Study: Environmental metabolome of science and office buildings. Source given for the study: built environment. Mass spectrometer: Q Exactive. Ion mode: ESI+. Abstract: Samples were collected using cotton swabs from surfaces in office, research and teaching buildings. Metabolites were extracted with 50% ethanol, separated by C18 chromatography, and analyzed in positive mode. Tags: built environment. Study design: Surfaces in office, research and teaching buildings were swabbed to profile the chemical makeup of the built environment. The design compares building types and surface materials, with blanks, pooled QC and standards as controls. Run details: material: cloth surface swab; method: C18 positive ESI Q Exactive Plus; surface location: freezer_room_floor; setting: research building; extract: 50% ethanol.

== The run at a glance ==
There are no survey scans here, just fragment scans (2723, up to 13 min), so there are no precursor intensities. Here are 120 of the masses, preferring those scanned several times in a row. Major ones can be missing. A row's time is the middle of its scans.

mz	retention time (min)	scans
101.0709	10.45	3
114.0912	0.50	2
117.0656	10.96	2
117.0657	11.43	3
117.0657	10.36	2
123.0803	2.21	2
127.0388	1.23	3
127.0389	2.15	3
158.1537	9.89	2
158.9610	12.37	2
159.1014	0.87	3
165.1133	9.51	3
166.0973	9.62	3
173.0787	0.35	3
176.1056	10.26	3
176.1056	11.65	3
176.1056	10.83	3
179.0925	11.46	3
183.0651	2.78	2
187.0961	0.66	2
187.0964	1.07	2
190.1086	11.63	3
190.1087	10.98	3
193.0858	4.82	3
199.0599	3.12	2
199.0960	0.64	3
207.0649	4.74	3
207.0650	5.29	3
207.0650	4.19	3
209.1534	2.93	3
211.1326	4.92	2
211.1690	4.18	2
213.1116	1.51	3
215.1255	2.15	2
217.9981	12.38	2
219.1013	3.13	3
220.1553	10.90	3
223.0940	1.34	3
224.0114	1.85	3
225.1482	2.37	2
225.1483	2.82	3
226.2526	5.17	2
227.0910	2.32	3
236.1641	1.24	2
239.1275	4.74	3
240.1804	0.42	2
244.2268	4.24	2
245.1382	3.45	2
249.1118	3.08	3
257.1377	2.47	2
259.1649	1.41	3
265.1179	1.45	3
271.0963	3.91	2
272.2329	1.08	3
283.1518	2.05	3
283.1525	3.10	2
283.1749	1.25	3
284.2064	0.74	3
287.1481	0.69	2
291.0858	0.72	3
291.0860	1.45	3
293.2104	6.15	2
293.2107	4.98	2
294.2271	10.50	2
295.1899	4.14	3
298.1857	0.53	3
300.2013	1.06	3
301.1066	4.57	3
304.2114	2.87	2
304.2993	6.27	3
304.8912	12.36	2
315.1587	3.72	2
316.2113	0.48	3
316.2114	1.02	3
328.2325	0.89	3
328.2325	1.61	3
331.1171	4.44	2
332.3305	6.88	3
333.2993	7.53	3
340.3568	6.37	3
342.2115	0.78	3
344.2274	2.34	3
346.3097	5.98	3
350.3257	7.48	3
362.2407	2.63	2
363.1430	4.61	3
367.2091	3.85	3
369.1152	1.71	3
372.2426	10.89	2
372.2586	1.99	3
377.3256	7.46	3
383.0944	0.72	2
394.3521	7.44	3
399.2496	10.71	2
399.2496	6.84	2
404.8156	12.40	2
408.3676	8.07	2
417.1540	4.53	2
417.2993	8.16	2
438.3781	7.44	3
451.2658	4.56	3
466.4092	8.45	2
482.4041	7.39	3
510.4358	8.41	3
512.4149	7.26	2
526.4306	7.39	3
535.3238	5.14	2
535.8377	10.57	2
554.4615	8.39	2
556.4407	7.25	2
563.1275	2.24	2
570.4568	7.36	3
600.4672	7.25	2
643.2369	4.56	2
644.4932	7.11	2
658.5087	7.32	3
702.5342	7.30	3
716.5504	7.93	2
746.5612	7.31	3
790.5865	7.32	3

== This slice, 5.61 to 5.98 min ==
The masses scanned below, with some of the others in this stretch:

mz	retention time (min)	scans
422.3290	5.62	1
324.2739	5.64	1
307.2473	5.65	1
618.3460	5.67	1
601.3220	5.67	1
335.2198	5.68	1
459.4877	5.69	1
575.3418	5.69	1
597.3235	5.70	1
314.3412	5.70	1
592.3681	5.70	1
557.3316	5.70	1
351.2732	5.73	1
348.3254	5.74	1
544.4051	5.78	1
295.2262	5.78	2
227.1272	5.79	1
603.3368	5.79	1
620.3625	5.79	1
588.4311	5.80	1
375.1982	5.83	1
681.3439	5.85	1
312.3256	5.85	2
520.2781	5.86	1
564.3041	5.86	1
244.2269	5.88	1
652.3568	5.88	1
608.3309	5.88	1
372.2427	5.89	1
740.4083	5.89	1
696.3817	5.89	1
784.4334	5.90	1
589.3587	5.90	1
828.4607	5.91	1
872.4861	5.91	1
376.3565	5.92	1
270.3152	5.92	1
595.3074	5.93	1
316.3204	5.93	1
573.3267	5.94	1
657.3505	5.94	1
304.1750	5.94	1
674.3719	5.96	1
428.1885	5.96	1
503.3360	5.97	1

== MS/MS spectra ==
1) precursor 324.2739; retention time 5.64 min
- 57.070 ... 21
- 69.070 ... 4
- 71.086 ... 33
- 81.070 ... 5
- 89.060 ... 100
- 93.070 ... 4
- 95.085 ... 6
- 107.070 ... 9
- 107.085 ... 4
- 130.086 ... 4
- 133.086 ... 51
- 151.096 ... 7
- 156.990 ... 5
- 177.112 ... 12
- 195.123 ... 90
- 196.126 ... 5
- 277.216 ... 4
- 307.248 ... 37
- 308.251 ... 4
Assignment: Tentatively CCCCCCCCOCCOCCOCCOCCO (C16H34O5, [M+NH4]+). Confidence 0.65. Likely class: Organooxygen compounds.
Possible structures for C16H34O5 [M+NH4]+ (probability):
0.65 CCCCCCCCOCCOCCOCCOCCO
0.35 something else
Fragment ions:
307.248: C16H35O5+
195.123: C8H19O5+
177.112: C8H17O4+
151.096: C6H15O4+
133.086: C6H13O3+
107.085: C8H11+
107.070: C4H11O3+
95.085: C7H11+
93.070: C7H9+
89.060: C4H9O2+
81.070: C6H9+
71.086: C5H11+
69.070: C5H9+
57.070: C4H9+

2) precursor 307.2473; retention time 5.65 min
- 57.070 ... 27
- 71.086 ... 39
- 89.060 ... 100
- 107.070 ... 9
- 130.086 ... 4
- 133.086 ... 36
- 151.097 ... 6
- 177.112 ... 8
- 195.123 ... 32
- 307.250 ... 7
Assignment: Comes out with scan 1, and the two masses fit one molecule, C16H34O5, as [M+NH4]+ there and [M+H]+ here. That would make the ion C16H35O5+.
Fragment ions:
307.250: C16H35O5+ precursor
195.123: C8H19O5+
177.112: C8H17O4+
151.097: C6H15O4+
133.086: C6H13O3+
107.070: C4H11O3+
89.060: C4H9O2+
71.086: C5H11+
57.070: C4H9+

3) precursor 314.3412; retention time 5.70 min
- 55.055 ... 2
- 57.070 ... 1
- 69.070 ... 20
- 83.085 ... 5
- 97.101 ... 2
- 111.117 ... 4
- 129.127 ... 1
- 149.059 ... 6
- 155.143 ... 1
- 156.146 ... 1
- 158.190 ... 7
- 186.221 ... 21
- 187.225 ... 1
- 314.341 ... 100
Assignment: Ion formula probably C20H44NO+. Confidence 0.87.
Fragment ions:
314.341: C20H44NO+ precursor
186.221: C12H28N+
158.190: C10H24N+
155.143: C10H19O+
129.127: C8H17O+
111.117: C8H15+
97.101: C7H13+
83.085: C6H11+
69.070: C5H9+
57.070: C4H9+
55.055: C4H7+

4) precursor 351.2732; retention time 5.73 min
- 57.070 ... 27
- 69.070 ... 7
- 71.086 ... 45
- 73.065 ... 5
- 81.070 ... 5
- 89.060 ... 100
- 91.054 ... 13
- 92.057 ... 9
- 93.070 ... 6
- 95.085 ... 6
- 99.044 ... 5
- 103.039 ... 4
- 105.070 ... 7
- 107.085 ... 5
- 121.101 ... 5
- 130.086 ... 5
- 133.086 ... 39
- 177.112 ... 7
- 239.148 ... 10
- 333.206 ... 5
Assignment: Ion C18H39O6+, likely [M+H]+ of C18H38O6; structure open. Confidence 0.92. Likely class: Organooxygen compounds.
Possible structures for C18H38O6 [M+H]+ (probability):
0.50 3,6,9,12,15-Pentaoxatricosan-1-ol, CCCCCCCCOCCOCCOCCOCCOCCO
0.04 CCCCCC(CC)OCCOCCOCCOCCOCCO
0.46 something else
Fragment ions:
239.148: C10H23O6+
177.112: C8H17O4+
133.086: C6H13O3+
121.101: C9H13+
107.085: C8H11+
105.070: C8H9+
103.039: C4H7O3+
99.044: C5H7O2+
95.085: C7H11+
93.070: C7H9+
91.054: C7H7+
89.060: C4H9O2+
81.070: C6H9+
73.065: C4H9O+
71.086: C5H11+
69.070: C5H9+
57.070: C4H9+

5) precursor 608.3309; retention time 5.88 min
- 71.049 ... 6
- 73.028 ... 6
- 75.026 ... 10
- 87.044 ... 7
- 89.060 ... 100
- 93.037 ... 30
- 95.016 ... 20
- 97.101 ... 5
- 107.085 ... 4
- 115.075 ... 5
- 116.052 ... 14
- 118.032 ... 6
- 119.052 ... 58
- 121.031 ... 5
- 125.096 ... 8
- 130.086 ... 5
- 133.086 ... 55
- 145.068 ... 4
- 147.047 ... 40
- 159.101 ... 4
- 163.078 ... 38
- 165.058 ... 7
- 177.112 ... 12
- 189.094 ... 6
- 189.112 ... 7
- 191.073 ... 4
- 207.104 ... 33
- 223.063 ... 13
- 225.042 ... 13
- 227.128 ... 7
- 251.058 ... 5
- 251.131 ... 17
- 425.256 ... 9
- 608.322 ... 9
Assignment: Fragments with one fitting formula: 133.086 C6H13O3+, 130.086 C6H12NO2+, 125.096 C8H13O+, 115.075 C6H11O2+, 97.101 C7H13+, 89.060 C4H9O2+, 87.044 C4H7O2+, 73.028 C3H5O2+, 71.049 C4H7O+.

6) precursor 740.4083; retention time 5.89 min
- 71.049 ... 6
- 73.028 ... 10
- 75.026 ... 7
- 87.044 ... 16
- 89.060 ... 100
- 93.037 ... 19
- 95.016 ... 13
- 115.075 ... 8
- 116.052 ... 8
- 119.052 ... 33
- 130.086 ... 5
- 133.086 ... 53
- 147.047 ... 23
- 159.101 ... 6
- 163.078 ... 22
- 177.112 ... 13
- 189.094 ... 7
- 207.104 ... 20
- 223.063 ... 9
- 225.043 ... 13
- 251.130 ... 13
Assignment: Fragments with one fitting formula: 159.101 C8H15O3+, 133.086 C6H13O3+, 115.075 C6H11O2+, 89.060 C4H9O2+, 87.044 C4H7O2+, 73.028 C3H5O2+, 71.049 C4H7O+.

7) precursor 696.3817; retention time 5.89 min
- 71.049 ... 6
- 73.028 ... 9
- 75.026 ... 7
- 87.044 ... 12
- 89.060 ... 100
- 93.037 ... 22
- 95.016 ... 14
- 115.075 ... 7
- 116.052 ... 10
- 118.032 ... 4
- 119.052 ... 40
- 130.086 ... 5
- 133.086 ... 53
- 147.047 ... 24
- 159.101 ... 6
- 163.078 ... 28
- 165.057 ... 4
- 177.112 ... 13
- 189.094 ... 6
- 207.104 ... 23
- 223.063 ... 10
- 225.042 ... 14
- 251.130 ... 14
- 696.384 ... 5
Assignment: Fragments with one fitting formula: 159.101 C8H15O3+, 133.086 C6H13O3+, 130.086 C6H12NO2+, 115.075 C6H11O2+, 89.060 C4H9O2+, 87.044 C4H7O2+, 73.028 C3H5O2+, 71.049 C4H7O+.

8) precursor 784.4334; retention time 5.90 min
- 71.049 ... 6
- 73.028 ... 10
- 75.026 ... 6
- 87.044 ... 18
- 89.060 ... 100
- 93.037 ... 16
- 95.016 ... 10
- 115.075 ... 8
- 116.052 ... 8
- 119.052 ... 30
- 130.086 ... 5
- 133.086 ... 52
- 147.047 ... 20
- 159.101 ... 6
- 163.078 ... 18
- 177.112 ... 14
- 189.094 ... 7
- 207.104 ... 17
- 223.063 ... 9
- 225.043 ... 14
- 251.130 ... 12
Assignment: Fragments with one fitting formula: 159.101 C8H15O3+, 133.086 C6H13O3+, 115.075 C6H11O2+, 89.060 C4H9O2+, 87.044 C4H7O2+, 73.028 C3H5O2+, 71.049 C4H7O+.

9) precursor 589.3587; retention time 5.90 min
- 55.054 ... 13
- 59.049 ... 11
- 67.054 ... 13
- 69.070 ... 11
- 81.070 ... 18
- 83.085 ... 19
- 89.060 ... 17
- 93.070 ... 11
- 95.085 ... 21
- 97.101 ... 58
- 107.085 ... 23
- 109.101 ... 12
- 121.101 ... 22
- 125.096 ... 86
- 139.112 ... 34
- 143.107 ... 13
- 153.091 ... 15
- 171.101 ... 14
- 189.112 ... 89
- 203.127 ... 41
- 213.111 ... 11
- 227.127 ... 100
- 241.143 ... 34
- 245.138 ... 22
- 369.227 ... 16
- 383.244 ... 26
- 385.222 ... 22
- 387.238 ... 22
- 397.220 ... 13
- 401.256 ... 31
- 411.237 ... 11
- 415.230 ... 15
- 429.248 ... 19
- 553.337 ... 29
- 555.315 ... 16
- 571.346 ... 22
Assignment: Ion formula probably C30H53O11+.
Fragment ions:
571.346: C30H51O10+
555.315: C29H47O10+
553.337: C30H49O9+
429.248: C22H37O8+
411.237: C22H35O7+
397.220: C21H33O7+
387.238: C20H35O7+
385.222: C20H33O7+
369.227: C20H33O6+
245.138: C12H21O5+
241.143: C13H21O4+
227.127: C12H19O4+
213.111: C11H17O4+
203.127: C10H19O4+
189.112: C9H17O4+
171.101: C9H15O3+
153.091: C9H13O2+
143.107: C8H15O2+
139.112: C9H15O+
125.096: C8H13O+
121.101: C9H13+
109.101: C8H13+
107.085: C8H11+
97.101: C7H13+
95.085: C7H11+
93.070: C7H9+
89.060: C4H9O2+
83.085: C6H11+
81.070: C6H9+
69.070: C5H9+
67.054: C5H7+
59.049: C3H7O+
55.054: C4H7+

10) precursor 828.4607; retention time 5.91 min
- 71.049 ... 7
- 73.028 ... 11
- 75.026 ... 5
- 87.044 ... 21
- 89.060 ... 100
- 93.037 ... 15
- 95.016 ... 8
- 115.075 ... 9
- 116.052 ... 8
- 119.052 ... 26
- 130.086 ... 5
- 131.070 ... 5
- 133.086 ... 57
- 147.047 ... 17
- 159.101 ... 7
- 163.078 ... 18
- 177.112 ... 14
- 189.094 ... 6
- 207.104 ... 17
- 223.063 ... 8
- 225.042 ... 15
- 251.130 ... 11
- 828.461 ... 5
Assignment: Fragments with one fitting formula: 159.101 C8H15O3+, 133.086 C6H13O3+, 130.086 C6H12NO2+, 115.075 C6H11O2+, 89.060 C4H9O2+, 87.044 C4H7O2+, 73.028 C3H5O2+, 71.049 C4H7O+.

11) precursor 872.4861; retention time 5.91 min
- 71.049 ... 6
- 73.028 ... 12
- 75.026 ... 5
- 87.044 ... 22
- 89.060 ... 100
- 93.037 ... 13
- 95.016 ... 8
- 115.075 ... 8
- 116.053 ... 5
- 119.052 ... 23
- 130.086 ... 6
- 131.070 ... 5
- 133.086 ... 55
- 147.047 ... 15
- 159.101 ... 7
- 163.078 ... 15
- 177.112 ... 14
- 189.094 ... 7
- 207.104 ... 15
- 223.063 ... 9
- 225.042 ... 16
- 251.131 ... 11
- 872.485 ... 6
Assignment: Fragments with one fitting formula: 159.101 C8H15O3+, 133.086 C6H13O3+, 130.086 C6H12NO2+, 115.075 C6H11O2+, 89.060 C4H9O2+, 87.044 C4H7O2+, 73.028 C3H5O2+, 71.049 C4H7O+.

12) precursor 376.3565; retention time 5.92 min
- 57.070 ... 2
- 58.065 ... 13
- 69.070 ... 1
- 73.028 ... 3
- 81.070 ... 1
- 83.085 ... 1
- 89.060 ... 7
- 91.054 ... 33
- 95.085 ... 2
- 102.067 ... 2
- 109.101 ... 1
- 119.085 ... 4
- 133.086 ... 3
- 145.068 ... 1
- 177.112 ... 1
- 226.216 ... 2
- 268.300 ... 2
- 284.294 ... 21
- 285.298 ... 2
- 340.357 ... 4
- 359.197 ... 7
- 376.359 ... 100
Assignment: Ion C25H46NO+, likely [M]+ of C25H46NO; structure open. Confidence 0.76. Likely class: Benzene and substituted derivatives.
Possible structures for C25H46NO [M]+ (probability):
0.13 C[N+](C)(CCCCCCCCCCCCCCCCO)Cc1ccccc1 (in silico)
0.07 benzyl-(2-hydroxyhexadecyl)-dimethylazanium, CCCCCCCCCCCCCCC(O)C[N+](C)(C)Cc1ccccc1
0.80 something else
Fragment ions:
376.359: C25H46NO+ precursor
284.294: C18H38NO+
268.300: C18H38N+
226.216: C14H28NO+
119.085: C9H11+
109.101: C8H13+
95.085: C7H11+
91.054: C7H7+
83.085: C6H11+
81.070: C6H9+
69.070: C5H9+
58.065: C3H8N+
57.070: C4H9+

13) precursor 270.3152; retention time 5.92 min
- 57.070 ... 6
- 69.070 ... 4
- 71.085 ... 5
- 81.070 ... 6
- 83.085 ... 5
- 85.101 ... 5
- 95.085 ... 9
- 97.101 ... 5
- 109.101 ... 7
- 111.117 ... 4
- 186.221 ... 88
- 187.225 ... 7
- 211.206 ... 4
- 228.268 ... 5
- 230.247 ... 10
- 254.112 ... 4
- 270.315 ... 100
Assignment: Ion C18H40N+, likely [M]+ of C18H40N; structure open. Confidence 0.73. Likely class: Organonitrogen compounds.
Fragment ions:
270.315: C18H40N+ precursor
228.268: C15H34N+
186.221: C12H28N+
111.117: C8H15+
97.101: C7H13+
85.101: C6H13+
83.085: C6H11+
71.085: C5H11+
69.070: C5H9+
57.070: C4H9+

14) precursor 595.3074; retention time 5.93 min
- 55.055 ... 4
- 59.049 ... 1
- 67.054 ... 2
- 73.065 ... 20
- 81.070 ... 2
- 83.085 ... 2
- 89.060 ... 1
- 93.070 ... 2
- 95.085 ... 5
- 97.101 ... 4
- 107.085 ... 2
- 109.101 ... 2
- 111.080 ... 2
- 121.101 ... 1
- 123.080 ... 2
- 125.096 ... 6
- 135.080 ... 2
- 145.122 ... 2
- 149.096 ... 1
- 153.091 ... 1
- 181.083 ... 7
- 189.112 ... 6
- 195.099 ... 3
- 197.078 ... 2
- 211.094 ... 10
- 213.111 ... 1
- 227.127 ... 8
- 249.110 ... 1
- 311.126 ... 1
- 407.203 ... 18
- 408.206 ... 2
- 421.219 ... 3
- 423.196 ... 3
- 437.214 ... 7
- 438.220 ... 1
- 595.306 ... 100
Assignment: Ion formula probably C29H48NaO11+.
Fragment ions:
595.306: C29H48NaO11+ precursor
437.214: C21H34NaO8+
421.219: C21H34NaO7+
407.203: C20H32NaO7+
249.110: C12H18NaO4+
227.127: C12H19O4+
213.111: C11H17O4+
211.094: C9H16NaO4+
197.078: C8H14NaO4+
195.099: C9H16NaO3+
189.112: C9H17O4+
181.083: C8H14NaO3+
153.091: C9H13O2+
149.096: C10H13O+
145.122: C8H17O2+
135.080: C9H11O+
125.096: C8H13O+
123.080: C8H11O+
121.101: C9H13+
111.080: C7H11O+
109.101: C8H13+
107.085: C8H11+
97.101: C7H13+
95.085: C7H11+
93.070: C7H9+
89.060: C4H9O2+
83.085: C6H11+
81.070: C6H9+
73.065: C4H9O+
67.054: C5H7+
59.049: C3H7O+
55.055: C4H7+

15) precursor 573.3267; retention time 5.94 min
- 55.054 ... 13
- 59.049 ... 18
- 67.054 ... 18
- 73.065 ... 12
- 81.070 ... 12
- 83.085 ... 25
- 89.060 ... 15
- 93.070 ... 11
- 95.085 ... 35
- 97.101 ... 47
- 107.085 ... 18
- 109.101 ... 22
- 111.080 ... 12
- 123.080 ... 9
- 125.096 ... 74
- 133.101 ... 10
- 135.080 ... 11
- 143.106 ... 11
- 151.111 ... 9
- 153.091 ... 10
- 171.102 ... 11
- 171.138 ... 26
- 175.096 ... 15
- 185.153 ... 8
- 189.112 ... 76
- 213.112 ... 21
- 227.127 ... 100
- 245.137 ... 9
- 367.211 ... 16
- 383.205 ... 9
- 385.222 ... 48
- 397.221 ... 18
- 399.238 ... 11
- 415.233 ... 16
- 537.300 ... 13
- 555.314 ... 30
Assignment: Ion formula probably C29H49O11+. This ion alone may not settle the call. Confidence 0.66.
Fragment ions:
415.233: C21H35O8+
399.238: C21H35O7+
397.221: C21H33O7+
385.222: C20H33O7+
383.205: C20H31O7+
367.211: C20H31O6+
245.137: C12H21O5+
227.127: C12H19O4+
213.112: C11H17O4+
189.112: C9H17O4+
185.153: C11H21O2+
175.096: C8H15O4+
171.138: C10H19O2+
171.102: C9H15O3+
153.091: C9H13O2+
151.111: C10H15O+
143.106: C8H15O2+
135.080: C9H11O+
133.101: C10H13+
125.096: C8H13O+
123.080: C8H11O+
111.080: C7H11O+
109.101: C8H13+
107.085: C8H11+
97.101: C7H13+
95.085: C7H11+
93.070: C7H9+
89.060: C4H9O2+
83.085: C6H11+
81.070: C6H9+
73.065: C4H9O+
67.054: C5H7+
59.049: C3H7O+
55.054: C4H7+

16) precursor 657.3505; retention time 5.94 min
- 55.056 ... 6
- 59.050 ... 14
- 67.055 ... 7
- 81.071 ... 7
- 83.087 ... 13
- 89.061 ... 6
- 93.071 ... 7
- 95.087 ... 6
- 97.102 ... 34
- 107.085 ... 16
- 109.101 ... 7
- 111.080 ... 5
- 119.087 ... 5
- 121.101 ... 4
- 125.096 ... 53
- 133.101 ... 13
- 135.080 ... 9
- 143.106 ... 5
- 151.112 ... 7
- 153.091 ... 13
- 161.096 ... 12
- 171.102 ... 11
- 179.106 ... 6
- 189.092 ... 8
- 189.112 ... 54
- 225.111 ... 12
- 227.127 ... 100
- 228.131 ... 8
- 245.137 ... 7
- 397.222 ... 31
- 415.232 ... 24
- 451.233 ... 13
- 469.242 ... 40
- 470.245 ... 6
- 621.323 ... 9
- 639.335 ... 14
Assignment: Fragments with one fitting formula: 153.091 C9H13O2+, 151.112 C10H15O+, 143.106 C8H15O2+, 135.080 C9H11O+, 133.101 C10H13+, 125.096 C8H13O+, 109.101 C8H13+, 107.085 C8H11+. Tentative formulas, best first: C32H54N2O10P+ 0.32.

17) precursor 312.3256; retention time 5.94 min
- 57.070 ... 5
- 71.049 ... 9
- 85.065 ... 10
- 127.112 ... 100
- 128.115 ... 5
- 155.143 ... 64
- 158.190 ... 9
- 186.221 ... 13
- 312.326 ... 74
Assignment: The ion is C20H42NO+. Confidence 0.99.
Fragment ions:
312.326: C20H42NO+ precursor
186.221: C12H28N+
158.190: C10H24N+
155.143: C10H19O+
127.112: C8H15O+
85.065: C5H9O+
71.049: C4H7O+
57.070: C4H9+

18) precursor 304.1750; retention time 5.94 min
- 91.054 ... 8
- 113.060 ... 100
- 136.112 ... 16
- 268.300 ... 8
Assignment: Tentatively C=C(C)C(=O)OCCOCCOCCOC(=O)C(=C)C or a related isomer (C14H22O6, [M+NH4]+). Confidence 0.52. Likely class: Carboxylic acids and derivatives.
Possible structures for C14H22O6 [M+NH4]+ (probability):
0.45 C=C(C)C(=O)OCCOCCOCCOC(=O)C(=C)C
0.55 something else
Fragment ions:
113.060: C6H9O2+
91.054: C7H7+

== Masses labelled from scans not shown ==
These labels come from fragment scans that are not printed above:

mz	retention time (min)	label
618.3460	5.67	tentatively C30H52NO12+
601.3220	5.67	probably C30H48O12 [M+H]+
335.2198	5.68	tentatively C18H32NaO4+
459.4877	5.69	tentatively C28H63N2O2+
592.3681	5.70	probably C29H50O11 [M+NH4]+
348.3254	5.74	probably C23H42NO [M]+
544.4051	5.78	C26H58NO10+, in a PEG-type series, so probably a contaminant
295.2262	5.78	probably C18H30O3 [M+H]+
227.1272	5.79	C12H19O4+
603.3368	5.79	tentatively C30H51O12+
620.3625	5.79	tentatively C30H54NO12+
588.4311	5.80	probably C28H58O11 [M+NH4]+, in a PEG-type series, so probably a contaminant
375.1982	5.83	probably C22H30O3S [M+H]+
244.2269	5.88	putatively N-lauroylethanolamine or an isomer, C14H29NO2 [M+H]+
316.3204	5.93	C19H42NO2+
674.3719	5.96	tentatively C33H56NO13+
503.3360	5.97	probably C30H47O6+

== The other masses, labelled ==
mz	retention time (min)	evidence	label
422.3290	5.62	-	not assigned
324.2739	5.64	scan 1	tentatively CCCCCCCCOCCOCCOCCOCCO, C16H34O5 [M+NH4]+, usually a lab contaminant
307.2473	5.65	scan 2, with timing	probably [M+H]+ of the molecule that gives 324.2739 (tentatively CCCCCCCCOCCOCCOCCOCCO), usually a lab contaminant
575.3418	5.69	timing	probably [M+H]+ of the molecule that gives 592.3681 (C29H50O11)
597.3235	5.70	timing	probably [M+Na]+ of the molecule that gives 592.3681 (C29H50O11)
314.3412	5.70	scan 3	tentatively C20H44NO+
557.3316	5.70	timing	probably [M+H-H2O]+ of the molecule that gives 592.3681 (C29H50O11)
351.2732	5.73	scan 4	probably C18H38O6 [M+H]+
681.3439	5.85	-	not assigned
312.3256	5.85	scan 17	C20H42NO+
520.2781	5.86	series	likely a PEG-type polymer or detergent, in a series 44.026 Da apart in neutral mass
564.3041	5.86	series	likely a PEG-type polymer or detergent, in a series 44.026 Da apart in neutral mass
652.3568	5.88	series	likely a PEG-type polymer or detergent, in a series 44.026 Da apart in neutral mass
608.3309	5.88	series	likely a PEG-type polymer or detergent, in a series 44.026 Da apart in neutral mass
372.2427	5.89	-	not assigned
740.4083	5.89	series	likely a PEG-type polymer or detergent, in a series 44.026 Da apart in neutral mass
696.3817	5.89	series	likely a PEG-type polymer or detergent, in a series 44.026 Da apart in neutral mass
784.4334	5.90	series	likely a PEG-type polymer or detergent, in a series 44.026 Da apart in neutral mass
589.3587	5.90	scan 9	tentatively C30H53O11+
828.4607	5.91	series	likely a PEG-type polymer or detergent, in a series 44.026 Da apart in neutral mass
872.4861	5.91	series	likely a PEG-type polymer or detergent, in a series 44.026 Da apart in neutral mass
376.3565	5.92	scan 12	probably C25H46NO [M]+
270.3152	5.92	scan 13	probably C18H40N [M]+
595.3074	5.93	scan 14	tentatively C29H48NaO11+
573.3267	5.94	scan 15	tentatively C29H49O11+
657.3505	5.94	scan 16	not assigned
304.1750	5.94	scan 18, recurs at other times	tentatively C=C(C)C(=O)OCCOCCOCCOC(=O)C(=C)C or an isomer, C14H22O6 [M+NH4]+, usually a lab contaminant (perhaps background, or a peak's tail)
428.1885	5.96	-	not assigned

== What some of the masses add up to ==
- At 5.64 min, 2 masses probably come from one molecule, tentatively CCCCCCCCOCCOCCOCCOCCO (C16H34O5), usually a lab contaminant: 324.2739 [M+NH4]+ and 307.2473 [M+H]+.
- At 5.70 min, 4 masses probably come from one molecule, C29H50O11: 592.3681 [M+NH4]+, 575.3418 [M+H]+, 597.3235 [M+Na]+ and 557.3316 [M+H-H2O]+.